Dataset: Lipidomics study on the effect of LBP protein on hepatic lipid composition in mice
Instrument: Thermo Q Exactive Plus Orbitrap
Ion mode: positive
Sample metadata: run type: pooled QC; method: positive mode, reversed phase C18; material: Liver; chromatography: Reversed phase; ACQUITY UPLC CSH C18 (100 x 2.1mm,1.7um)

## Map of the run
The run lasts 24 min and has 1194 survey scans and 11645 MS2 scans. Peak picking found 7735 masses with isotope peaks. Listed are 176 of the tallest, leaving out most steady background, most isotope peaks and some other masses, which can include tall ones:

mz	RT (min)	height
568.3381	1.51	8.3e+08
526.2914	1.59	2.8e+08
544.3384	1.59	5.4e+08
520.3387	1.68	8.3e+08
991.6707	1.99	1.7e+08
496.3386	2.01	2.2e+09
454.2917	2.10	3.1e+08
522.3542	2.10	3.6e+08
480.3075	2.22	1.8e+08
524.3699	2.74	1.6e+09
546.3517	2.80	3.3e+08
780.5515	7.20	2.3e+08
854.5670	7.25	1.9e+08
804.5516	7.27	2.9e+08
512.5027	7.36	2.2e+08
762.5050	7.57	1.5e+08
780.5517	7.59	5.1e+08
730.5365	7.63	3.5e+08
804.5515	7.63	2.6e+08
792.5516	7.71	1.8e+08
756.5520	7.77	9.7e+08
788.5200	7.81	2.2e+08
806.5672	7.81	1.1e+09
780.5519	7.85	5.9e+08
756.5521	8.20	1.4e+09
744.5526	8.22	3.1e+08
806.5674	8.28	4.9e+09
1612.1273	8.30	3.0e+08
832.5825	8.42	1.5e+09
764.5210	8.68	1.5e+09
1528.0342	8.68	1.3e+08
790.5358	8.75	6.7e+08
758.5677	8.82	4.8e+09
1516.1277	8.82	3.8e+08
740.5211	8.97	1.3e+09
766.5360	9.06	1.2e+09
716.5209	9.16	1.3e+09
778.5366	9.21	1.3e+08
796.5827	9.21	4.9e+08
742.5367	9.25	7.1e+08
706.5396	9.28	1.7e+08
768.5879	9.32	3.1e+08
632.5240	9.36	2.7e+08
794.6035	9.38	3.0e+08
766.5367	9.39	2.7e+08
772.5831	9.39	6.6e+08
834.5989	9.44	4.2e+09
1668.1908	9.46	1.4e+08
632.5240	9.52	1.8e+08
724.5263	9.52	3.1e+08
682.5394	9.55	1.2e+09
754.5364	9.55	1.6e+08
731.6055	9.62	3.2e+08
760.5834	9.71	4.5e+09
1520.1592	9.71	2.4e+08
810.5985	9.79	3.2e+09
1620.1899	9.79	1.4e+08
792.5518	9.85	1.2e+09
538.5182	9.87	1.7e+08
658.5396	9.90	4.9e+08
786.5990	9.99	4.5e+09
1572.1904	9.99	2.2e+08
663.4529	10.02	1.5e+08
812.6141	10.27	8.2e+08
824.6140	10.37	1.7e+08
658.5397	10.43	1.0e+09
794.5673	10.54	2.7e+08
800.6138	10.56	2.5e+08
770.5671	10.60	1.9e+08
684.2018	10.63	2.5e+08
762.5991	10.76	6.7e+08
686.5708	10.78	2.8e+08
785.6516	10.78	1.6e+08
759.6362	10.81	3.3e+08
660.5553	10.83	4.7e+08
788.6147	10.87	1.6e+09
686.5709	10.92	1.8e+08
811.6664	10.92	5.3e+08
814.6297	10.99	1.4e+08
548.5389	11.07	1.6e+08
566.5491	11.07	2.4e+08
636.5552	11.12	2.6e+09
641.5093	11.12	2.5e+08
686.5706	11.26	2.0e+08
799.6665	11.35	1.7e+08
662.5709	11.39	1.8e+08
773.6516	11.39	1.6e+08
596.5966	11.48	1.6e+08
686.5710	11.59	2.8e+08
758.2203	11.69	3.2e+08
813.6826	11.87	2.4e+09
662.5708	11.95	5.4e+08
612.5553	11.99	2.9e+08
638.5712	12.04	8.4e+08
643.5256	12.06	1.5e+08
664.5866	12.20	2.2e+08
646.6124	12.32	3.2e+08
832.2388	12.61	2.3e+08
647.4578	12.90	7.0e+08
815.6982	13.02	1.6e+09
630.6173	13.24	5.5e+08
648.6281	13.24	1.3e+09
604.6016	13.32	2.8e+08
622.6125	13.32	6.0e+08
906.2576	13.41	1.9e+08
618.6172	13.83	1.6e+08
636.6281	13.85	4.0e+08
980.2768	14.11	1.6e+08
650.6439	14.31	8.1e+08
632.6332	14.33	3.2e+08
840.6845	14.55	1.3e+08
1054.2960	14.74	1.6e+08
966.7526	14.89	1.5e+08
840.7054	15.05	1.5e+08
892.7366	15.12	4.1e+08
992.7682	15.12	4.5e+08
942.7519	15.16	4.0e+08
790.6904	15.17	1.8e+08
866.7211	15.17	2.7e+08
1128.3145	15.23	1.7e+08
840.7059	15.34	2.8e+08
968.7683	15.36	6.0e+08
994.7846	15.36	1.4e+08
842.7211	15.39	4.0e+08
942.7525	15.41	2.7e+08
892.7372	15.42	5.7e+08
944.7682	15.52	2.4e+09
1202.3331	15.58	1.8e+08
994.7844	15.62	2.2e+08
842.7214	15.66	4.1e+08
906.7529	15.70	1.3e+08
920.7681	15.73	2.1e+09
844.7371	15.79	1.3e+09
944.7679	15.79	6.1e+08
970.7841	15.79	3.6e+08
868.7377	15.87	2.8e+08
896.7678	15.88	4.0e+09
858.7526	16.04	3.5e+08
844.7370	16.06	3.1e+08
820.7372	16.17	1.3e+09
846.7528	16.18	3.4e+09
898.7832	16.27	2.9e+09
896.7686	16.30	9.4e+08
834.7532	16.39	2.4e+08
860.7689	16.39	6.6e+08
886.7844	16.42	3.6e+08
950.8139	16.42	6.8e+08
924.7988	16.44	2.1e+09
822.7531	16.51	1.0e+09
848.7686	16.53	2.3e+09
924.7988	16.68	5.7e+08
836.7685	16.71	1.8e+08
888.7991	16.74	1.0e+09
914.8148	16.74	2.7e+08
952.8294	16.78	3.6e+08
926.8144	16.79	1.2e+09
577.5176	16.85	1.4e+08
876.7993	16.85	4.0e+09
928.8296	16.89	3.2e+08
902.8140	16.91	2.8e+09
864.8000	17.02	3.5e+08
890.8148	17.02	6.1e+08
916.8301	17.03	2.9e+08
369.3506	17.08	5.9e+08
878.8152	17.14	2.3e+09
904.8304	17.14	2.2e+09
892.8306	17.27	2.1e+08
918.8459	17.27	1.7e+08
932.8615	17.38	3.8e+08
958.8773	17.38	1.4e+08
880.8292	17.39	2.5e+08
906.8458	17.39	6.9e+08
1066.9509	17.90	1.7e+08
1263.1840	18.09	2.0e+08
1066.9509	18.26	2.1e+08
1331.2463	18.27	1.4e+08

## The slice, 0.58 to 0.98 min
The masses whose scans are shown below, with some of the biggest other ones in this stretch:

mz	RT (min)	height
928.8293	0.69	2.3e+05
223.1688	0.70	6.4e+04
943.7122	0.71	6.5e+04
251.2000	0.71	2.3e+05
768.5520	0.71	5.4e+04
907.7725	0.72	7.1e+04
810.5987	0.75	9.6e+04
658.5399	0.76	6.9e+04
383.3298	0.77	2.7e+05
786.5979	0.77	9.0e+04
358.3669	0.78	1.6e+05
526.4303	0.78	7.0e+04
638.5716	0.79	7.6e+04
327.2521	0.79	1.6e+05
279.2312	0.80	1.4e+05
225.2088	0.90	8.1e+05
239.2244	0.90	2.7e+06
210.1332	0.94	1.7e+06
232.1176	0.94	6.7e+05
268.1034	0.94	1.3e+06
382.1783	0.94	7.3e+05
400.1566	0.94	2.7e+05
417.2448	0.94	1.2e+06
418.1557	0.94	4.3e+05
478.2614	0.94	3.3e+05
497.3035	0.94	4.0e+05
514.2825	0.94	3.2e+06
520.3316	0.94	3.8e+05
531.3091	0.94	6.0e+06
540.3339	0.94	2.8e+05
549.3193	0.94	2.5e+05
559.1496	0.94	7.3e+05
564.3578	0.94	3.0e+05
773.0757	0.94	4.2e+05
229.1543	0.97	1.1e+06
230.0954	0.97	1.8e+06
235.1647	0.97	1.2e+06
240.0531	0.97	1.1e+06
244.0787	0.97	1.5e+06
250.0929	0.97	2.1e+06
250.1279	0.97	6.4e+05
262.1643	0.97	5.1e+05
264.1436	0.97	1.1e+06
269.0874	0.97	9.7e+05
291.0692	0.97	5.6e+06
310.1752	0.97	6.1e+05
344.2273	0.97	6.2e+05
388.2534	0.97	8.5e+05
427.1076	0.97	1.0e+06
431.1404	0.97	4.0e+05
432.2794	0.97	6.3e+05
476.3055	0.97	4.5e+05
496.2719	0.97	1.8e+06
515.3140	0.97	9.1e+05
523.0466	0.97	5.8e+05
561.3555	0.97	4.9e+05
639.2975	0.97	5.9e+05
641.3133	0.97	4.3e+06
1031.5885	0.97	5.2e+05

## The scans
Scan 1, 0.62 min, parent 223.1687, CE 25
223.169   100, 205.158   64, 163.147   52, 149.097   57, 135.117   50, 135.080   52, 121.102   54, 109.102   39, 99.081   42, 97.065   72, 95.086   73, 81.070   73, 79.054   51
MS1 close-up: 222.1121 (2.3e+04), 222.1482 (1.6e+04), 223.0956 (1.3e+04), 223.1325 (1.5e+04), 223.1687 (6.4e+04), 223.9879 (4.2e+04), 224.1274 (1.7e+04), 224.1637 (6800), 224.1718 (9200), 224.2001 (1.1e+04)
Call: Composition C14H23O2+; not identified further. (p = 0.99).
Annotated peaks:
223.169: C14H23O2+ precursor
205.158: C14H21O+ (H2O lost)
163.147: C12H19+ (C2H4O2 lost)
149.097: C10H13O+ (C4H10O lost)
135.117: C10H15+ (C4H8O2 lost)
121.102: C9H13+ (C5H10O2 lost)
99.081: C6H11O+ (C8H12O lost)
97.065: C6H9O+ (C8H14O lost)
95.086: C7H11+ (C7H12O2 lost)
81.070: C6H9+ (C8H14O2 lost)
79.054: C6H7+ (C8H16O2 lost)

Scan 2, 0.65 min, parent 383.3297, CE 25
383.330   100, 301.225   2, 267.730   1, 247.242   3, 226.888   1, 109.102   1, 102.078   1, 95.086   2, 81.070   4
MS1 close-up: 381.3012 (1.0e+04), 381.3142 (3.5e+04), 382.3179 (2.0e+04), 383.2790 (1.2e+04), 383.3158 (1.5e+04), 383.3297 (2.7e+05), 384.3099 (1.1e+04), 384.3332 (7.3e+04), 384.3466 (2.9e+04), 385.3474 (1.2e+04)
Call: Composition C27H43O+; not identified further. (p = 1.00).
Structure candidates, most likely first:
0.29 3,5-cholestadien-7-one, CC(C)CCCC(C)C1CCC2C3C(=O)C=C4C=CCCC4(C)C3CCC12C as [M+H]+
0.13 7-Oxocholesterol, CC(C)CCCC(C)C1CCC2C3C(=O)C=C4CC(O)CCC4(C)C3CCC12C as [M+H-H2O]+
0.07 CC(C)CCCC(C)C1CCC2C3C(C=O)=C4C=CCCC4(C)C3CCC12C as [M+H]+
0.05 CC1=C(C#CC2=CCCC3(C)C2CCC3C(C)CCCC(C)C)CC(O)CC1 as [M+H]+
0.03 CC(C)CCCC(C)C1CCC2C3CC(=O)C4=CC=CCC4(C)C3CCC12C as [M+H]+
0.43 not listed
Annotated peaks:
383.330: C27H43O+ precursor
247.242: C18H31+ (C9H12O lost)
109.102: C8H13+
95.086: C7H11+
81.070: C6H9+

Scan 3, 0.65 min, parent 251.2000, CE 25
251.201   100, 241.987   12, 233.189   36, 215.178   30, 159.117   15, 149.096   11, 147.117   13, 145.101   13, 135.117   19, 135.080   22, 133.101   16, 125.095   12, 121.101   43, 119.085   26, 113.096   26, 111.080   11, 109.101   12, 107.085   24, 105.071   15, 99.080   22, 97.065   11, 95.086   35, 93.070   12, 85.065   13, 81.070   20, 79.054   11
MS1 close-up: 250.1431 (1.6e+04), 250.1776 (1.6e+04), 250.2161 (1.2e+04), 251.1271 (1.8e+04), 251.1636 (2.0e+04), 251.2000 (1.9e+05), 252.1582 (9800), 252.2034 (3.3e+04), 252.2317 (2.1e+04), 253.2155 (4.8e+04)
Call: Composition C16H27O2+; not identified further. (p = 1.00).
Annotated peaks:
251.201: C16H27O2+ precursor
233.189: C16H25O+ (H2O lost)
149.096: C10H13O+ (C6H14O lost)
147.117: C11H15+ (C5H12O2 lost)
135.117: C10H15+ (C6H12O2 lost)
135.080: C9H11O+ (C7H16O lost)
133.101: C10H13+ (C6H14O2 lost)
121.101: C9H13+ (C7H14O2 lost)
119.085: C9H11+ (C7H16O2 lost)
113.096: C7H13O+ (C9H14O lost)
111.080: C7H11O+ (C9H16O lost)
109.101: C8H13+ (C8H14O2 lost)
107.085: C8H11+ (C8H16O2 lost)
105.071: C8H9+ (C8H18O2 lost)
99.080: C6H11O+ (C10H16O lost)
97.065: C6H9O+ (C10H18O lost)
95.086: C7H11+ (C9H16O2 lost)
93.070: C7H9+ (C9H18O2 lost)
85.065: C5H9O+ (C11H18O lost)
81.070: C6H9+ (C10H18O2 lost)
79.054: C6H7+ (C10H20O2 lost)

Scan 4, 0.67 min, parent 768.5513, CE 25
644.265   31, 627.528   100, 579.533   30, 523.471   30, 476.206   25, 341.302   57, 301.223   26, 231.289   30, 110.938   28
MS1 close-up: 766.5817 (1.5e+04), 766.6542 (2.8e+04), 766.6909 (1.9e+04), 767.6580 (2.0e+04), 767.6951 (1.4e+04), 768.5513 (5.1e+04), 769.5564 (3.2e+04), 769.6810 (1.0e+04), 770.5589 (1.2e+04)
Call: Best ion formula, uncertain: C43H79NO8P+.

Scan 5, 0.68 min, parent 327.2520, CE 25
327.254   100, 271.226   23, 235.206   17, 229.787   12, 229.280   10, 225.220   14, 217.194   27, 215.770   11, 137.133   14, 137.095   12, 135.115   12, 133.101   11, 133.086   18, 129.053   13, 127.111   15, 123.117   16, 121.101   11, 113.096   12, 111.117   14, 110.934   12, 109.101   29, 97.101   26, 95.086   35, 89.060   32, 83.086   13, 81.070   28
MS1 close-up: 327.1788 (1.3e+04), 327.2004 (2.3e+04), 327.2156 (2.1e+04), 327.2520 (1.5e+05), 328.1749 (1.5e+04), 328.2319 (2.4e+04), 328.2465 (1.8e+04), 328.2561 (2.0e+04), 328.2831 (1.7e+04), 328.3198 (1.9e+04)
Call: Composition C19H35O4+; not identified further. (p = 0.98).
Annotated peaks:
327.254: C19H35O4+ precursor
235.206: C16H27O+ (C3H8O3 lost)
137.133: C10H17+ (C9H18O4 lost)
133.101: C10H13+
127.111: C8H15O+
123.117: C9H15+
121.101: C9H13+
113.096: C7H13O+
111.117: C8H15+
109.101: C8H13+
97.101: C7H13+
95.086: C7H11+
83.086: C6H11+
81.070: C6H9+

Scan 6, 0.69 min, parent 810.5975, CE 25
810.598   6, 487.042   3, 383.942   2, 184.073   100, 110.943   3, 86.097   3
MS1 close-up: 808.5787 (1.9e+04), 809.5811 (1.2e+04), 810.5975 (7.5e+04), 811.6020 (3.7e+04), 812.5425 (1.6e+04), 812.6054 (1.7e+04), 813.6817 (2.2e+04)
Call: phosphatidylcholine; PC 38:4; C46H84NO8P; [M+H]+.
Annotated peaks:
810.598: C46H85NO8P+ precursor
184.073: C5H15NO4P+

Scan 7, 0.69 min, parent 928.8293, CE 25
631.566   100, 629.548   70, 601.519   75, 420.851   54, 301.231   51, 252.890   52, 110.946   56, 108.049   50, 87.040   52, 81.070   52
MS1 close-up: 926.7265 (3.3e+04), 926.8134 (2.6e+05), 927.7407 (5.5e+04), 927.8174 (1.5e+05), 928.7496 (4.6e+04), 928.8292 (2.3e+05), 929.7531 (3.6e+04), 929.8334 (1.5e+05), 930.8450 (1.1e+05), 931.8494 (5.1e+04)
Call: [M+NH4]+ of TG 56:4, C59H106O6 (rule-based lipid annotation).
Annotated peaks:
631.566: C41H75O4+
601.519: C39H69O4+
81.070: C6H9+

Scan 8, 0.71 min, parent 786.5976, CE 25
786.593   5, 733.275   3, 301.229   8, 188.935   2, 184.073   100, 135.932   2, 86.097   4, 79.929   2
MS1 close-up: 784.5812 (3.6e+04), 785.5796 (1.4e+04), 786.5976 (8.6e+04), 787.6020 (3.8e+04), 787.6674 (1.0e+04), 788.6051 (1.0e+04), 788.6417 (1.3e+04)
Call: Lipid: PC 36:2 (C44H84NO8P, [M+H]+).
Annotated peaks:
786.593: C44H85NO8P+ precursor
184.073: C5H15NO4P+
86.097: C5H12N+

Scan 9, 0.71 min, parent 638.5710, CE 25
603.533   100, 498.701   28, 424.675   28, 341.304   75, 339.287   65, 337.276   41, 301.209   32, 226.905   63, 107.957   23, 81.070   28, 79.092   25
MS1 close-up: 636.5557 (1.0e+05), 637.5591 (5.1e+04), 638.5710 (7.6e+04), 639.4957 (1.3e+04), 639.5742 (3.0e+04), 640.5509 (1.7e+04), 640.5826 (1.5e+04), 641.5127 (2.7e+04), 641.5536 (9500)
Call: Level 3: DG 18:0_18:2 | C39H72O5 | [M+NH4]+.
Annotated peaks:
341.304: C21H41O3+
337.276: C21H37O3+
81.070: C6H9+

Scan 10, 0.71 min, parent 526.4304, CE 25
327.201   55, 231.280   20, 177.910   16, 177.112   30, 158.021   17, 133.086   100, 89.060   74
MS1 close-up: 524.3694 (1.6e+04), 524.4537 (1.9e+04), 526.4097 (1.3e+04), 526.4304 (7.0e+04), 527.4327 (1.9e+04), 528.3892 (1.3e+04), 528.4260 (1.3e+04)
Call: C27H60NO8+; most likely C27H56O8 as [M+NH4]+. No structure assigned. (p = 0.96). Likely class: Organooxygen compounds.
Structure candidates for C27H56O8 [M+NH4]+, most likely first:
0.19 CCCCCCCCCCCCCOCCOCCOCCOCCOCCOCCOCCO
0.10 CCCCCCCCCCCC(C)OCCOCCOCCOCCOCCOCCOCCO (in silico)
0.71 not listed
Annotated peaks:
327.201: C14H31O8+ (C13H29N lost)

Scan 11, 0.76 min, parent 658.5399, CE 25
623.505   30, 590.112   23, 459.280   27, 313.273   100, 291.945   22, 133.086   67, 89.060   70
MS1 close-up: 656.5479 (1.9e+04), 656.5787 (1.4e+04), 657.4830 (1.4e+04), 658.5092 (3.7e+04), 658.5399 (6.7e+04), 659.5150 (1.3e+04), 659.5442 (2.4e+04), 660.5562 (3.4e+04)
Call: C41H72NO5+; most likely C41H68O5 as [M+NH4]+. No structure assigned. (p = 0.93). Likely class: Glycerolipids.
Annotated peaks:
623.505: C41H67O4+ (H2O + NH3 lost)
313.273: C19H37O3+

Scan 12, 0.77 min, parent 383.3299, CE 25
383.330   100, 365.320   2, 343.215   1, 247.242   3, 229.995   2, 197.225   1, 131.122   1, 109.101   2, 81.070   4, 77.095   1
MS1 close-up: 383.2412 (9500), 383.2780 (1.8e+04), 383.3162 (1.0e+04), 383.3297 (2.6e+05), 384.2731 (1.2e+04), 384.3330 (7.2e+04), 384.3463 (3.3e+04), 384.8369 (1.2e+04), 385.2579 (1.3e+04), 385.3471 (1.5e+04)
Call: Composition C27H43O+; not identified further. (p = 1.00). Likely class: Steroids and steroid derivatives.
Structure candidates, most likely first:
0.30 7-Oxocholesterol, CC(C)CCCC(C)C1CCC2C3C(=O)C=C4CC(O)CCC4(C)C3CCC12C as [M+H-H2O]+
0.09 alfacalcidol, C=C1C(=CC=C2CCCC3(C)C2CCC3C(C)CCCC(C)C)CC(O)CC1O as [M+H-H2O]+
0.08 CC(C)CCCC(C)C1CCC2C3C(C=O)=C4C=CCCC4(C)C3CCC12C as [M+H]+
0.07 CC(C)CCCC(C)C1CCC2C3=CC=C4CC(O)CCC4(C)C3=CCC21C as [M+H]+
0.06 CC(C)CCCC(C)C1CCC2C3CC(=O)C4=CC=CCC4(C)C3CCC12C as [M+H]+
0.40 not listed
Annotated peaks:
383.330: C27H43O+ precursor
365.320: C27H41+ (H2O lost)
247.242: C18H31+ (C9H12O lost)
109.101: C8H13+
81.070: C6H9+

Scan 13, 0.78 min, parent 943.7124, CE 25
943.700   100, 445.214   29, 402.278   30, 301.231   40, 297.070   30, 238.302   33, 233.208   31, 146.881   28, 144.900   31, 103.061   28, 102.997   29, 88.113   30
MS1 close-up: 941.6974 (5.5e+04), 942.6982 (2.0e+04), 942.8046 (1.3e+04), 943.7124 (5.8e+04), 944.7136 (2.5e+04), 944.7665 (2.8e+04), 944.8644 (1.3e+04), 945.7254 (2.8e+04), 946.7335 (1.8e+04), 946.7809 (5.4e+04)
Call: Best ion formula, uncertain: C59H100KO6+. Another ion of the same compound would help confirm this.

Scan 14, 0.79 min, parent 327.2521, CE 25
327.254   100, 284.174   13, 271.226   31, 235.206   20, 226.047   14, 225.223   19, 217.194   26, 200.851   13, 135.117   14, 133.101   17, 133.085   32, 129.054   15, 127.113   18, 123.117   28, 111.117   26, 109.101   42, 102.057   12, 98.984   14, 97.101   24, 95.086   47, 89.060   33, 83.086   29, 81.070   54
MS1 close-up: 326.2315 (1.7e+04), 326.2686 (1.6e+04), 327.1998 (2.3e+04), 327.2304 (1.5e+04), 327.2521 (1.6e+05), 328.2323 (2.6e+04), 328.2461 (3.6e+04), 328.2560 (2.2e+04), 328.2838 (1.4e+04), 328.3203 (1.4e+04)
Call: Composition C19H35O4+; not identified further. (p = 0.98).
Annotated peaks:
327.254: C19H35O4+ precursor
235.206: C16H27O+ (C3H8O3 lost)
225.223: C15H29O+ (C4H6O3 lost)
135.117: C10H15+ (C9H20O4 lost)
133.101: C10H13+
129.054: C6H9O3+ (C13H26O lost)
127.113: C8H15O+
123.117: C9H15+
111.117: C8H15+
109.101: C8H13+
97.101: C7H13+
95.086: C7H11+
83.086: C6H11+
81.070: C6H9+

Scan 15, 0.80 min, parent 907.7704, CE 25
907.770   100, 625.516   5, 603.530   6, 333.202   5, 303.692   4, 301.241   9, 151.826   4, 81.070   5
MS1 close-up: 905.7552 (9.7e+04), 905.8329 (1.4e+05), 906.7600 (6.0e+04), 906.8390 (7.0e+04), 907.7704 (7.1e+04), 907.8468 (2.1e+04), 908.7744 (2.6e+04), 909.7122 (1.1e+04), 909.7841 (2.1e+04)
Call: Composition C57H104NaO6+; not identified further. Another ion of the same compound would help confirm this.

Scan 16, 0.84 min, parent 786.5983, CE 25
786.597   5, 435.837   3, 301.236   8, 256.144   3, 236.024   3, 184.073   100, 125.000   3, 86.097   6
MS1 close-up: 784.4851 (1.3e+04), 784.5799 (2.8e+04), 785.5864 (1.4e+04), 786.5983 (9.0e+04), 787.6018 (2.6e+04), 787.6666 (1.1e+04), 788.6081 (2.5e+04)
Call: Lipid: PC 36:2 (C44H84NO8P, [M+H]+). Only the total of carbons and double bonds is known.
Annotated peaks:
786.597: C44H85NO8P+ precursor
184.073: C5H15NO4P+
86.097: C5H12N+

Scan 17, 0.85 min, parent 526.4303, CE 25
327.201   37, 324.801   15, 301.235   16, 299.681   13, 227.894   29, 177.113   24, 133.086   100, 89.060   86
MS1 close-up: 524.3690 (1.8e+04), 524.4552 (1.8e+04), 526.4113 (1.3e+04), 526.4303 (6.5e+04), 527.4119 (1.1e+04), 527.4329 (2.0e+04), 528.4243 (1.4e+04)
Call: C27H60NO8+; most likely C27H56O8 as [M+NH4]+. No structure assigned. (p = 0.95).
Structure candidates for C27H56O8 [M+NH4]+, most likely first:
0.19 CCCCCCCCCCCCCOCCOCCOCCOCCOCCOCCOCCO
0.10 CCCCCCCCCCCC(C)OCCOCCOCCOCCOCCOCCOCCO (in silico)
0.71 not listed
Annotated peaks:
327.201: C14H31O8+ (C13H29N lost)

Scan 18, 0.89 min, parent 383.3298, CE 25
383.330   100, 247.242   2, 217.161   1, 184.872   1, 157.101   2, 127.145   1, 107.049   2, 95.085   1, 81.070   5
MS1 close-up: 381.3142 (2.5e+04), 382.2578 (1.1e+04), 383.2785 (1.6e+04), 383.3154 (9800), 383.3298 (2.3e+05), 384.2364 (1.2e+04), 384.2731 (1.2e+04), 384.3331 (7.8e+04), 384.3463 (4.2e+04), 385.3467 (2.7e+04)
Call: Composition C27H43O+; not identified further. (p = 1.00).
Annotated peaks:
383.330: C27H43O+ precursor
247.242: C18H31+ (C9H12O lost)
157.101: C12H13+
107.049: C7H7O+
95.085: C7H11+
81.070: C6H9+

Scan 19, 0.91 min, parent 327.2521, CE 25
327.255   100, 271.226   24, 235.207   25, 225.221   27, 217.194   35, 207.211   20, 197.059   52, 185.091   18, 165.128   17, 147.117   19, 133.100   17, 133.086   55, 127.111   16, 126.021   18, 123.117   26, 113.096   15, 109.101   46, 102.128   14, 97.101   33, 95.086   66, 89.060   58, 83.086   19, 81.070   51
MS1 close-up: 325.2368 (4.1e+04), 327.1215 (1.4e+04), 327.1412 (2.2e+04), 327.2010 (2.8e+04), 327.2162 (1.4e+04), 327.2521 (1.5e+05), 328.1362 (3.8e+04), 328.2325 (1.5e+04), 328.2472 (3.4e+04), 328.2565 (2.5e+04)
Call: Composition C19H35O4+; not identified further. (p = 0.94).
Annotated peaks:
327.255: C19H35O4+ precursor
235.207: C16H27O+ (C3H8O3 lost)
225.221: C15H29O+ (C4H6O3 lost)
207.211: C15H27+ (C4H8O4 lost)
165.128: C11H17O+ (C8H18O3 lost)
147.117: C11H15+
127.111: C8H15O+
123.117: C9H15+
113.096: C7H13O+
109.101: C8H13+
97.101: C7H13+
95.086: C7H11+
83.086: C6H11+
81.070: C6H9+

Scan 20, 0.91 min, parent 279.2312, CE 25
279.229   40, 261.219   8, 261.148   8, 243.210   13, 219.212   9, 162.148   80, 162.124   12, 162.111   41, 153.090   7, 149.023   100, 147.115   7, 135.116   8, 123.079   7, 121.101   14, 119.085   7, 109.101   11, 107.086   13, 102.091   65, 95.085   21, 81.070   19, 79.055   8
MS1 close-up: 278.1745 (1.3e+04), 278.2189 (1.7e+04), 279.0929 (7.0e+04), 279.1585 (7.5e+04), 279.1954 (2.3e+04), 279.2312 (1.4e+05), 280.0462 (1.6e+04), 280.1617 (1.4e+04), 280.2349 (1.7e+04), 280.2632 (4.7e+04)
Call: Best ion formula, uncertain: C18H31O2+. Some main peaks are unassigned, so the spectrum may be mixed. The spectrum may be mixed.

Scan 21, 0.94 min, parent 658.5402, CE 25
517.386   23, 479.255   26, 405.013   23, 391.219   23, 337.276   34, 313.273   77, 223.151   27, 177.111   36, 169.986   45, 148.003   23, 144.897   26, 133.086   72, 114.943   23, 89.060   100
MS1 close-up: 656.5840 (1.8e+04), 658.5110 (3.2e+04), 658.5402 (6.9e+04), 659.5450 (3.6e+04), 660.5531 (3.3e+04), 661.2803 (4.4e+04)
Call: Best ion formula, uncertain: C41H72NO5+. (p = 0.73).
Annotated peaks:
337.276: C21H37O3+
313.273: C19H37O3+

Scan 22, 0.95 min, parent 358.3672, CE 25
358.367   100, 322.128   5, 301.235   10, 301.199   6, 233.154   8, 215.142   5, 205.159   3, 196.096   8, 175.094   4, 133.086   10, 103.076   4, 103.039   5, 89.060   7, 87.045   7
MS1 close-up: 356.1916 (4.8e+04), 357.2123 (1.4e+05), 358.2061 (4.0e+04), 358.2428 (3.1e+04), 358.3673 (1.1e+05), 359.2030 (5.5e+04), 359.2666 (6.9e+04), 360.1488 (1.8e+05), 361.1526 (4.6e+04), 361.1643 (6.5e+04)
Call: Best ion formula, uncertain: C22H48NO2+. A better scan would help confirm this.

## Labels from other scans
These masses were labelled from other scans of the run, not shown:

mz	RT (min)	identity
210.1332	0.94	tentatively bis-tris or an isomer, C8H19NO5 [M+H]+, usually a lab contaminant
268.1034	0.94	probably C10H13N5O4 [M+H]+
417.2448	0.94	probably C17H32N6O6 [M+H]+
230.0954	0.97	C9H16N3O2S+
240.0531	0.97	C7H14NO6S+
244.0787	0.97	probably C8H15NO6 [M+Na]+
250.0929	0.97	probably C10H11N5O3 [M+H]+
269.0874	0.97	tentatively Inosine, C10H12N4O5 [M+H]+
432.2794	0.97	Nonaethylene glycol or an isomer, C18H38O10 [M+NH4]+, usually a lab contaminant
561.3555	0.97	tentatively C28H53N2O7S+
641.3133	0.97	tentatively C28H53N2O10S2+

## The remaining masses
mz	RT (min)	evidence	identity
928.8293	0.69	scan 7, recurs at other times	TG 56:4, C59H106O6 [M+NH4]+ (perhaps background, or a peak's tail)
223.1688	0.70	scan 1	C14H23O2+
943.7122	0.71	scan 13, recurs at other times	tentatively C59H100KO6+ (perhaps background, or a peak's tail)
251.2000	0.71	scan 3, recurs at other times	C16H27O2+ (perhaps background, or a peak's tail)
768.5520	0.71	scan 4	tentatively C43H79NO8P+
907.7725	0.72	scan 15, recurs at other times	probably C57H104NaO6+ (perhaps background, or a peak's tail)
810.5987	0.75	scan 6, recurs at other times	PC 38:4, C46H84NO8P [M+H]+ (perhaps background, or a peak's tail)
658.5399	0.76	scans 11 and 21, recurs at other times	probably C41H68O5 [M+NH4]+ (perhaps background, or a peak's tail)
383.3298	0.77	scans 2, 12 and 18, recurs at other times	C27H43O+ (perhaps background, or a peak's tail)
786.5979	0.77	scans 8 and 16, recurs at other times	PC 36:2, C44H84NO8P [M+H]+ (perhaps background, or a peak's tail)
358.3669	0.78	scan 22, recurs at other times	tentatively C22H48NO2+ (perhaps background, or a peak's tail)
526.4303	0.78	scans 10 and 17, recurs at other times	probably C27H56O8 [M+NH4]+ (perhaps background, or a peak's tail)
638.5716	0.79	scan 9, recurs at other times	DG 18:0_18:2, C39H72O5 [M+NH4]+ (perhaps background, or a peak's tail)
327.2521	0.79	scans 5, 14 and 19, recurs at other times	C19H35O4+ (perhaps background, or a peak's tail)
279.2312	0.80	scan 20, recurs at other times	tentatively C18H31O2+ (the spectrum may be mixed) (perhaps background, or a peak's tail)
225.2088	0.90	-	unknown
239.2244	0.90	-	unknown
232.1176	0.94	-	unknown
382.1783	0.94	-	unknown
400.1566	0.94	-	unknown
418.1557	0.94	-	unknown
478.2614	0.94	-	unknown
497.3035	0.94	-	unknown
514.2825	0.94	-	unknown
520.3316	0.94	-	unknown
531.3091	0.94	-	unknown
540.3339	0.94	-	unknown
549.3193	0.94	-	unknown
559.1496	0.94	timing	probably [2M+Na]+ of the molecule that gives 269.0874 (tentatively Inosine)
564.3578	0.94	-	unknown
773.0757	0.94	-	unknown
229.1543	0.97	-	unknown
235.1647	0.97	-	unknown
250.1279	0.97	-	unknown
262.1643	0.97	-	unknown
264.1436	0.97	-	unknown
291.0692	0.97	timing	probably [M+Na]+ of the molecule that gives 269.0874 (tentatively Inosine)
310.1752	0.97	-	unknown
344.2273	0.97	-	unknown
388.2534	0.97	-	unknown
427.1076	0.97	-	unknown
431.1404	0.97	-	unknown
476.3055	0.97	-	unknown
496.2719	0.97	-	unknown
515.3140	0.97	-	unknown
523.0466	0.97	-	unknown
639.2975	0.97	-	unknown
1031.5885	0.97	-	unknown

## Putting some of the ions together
- At 0.97 min, 3 masses probably come from one molecule, tentatively Inosine (C10H12N4O5): 269.0874 [M+H]+, 291.0692 [M+Na]+ and 559.1496 [2M+Na]+.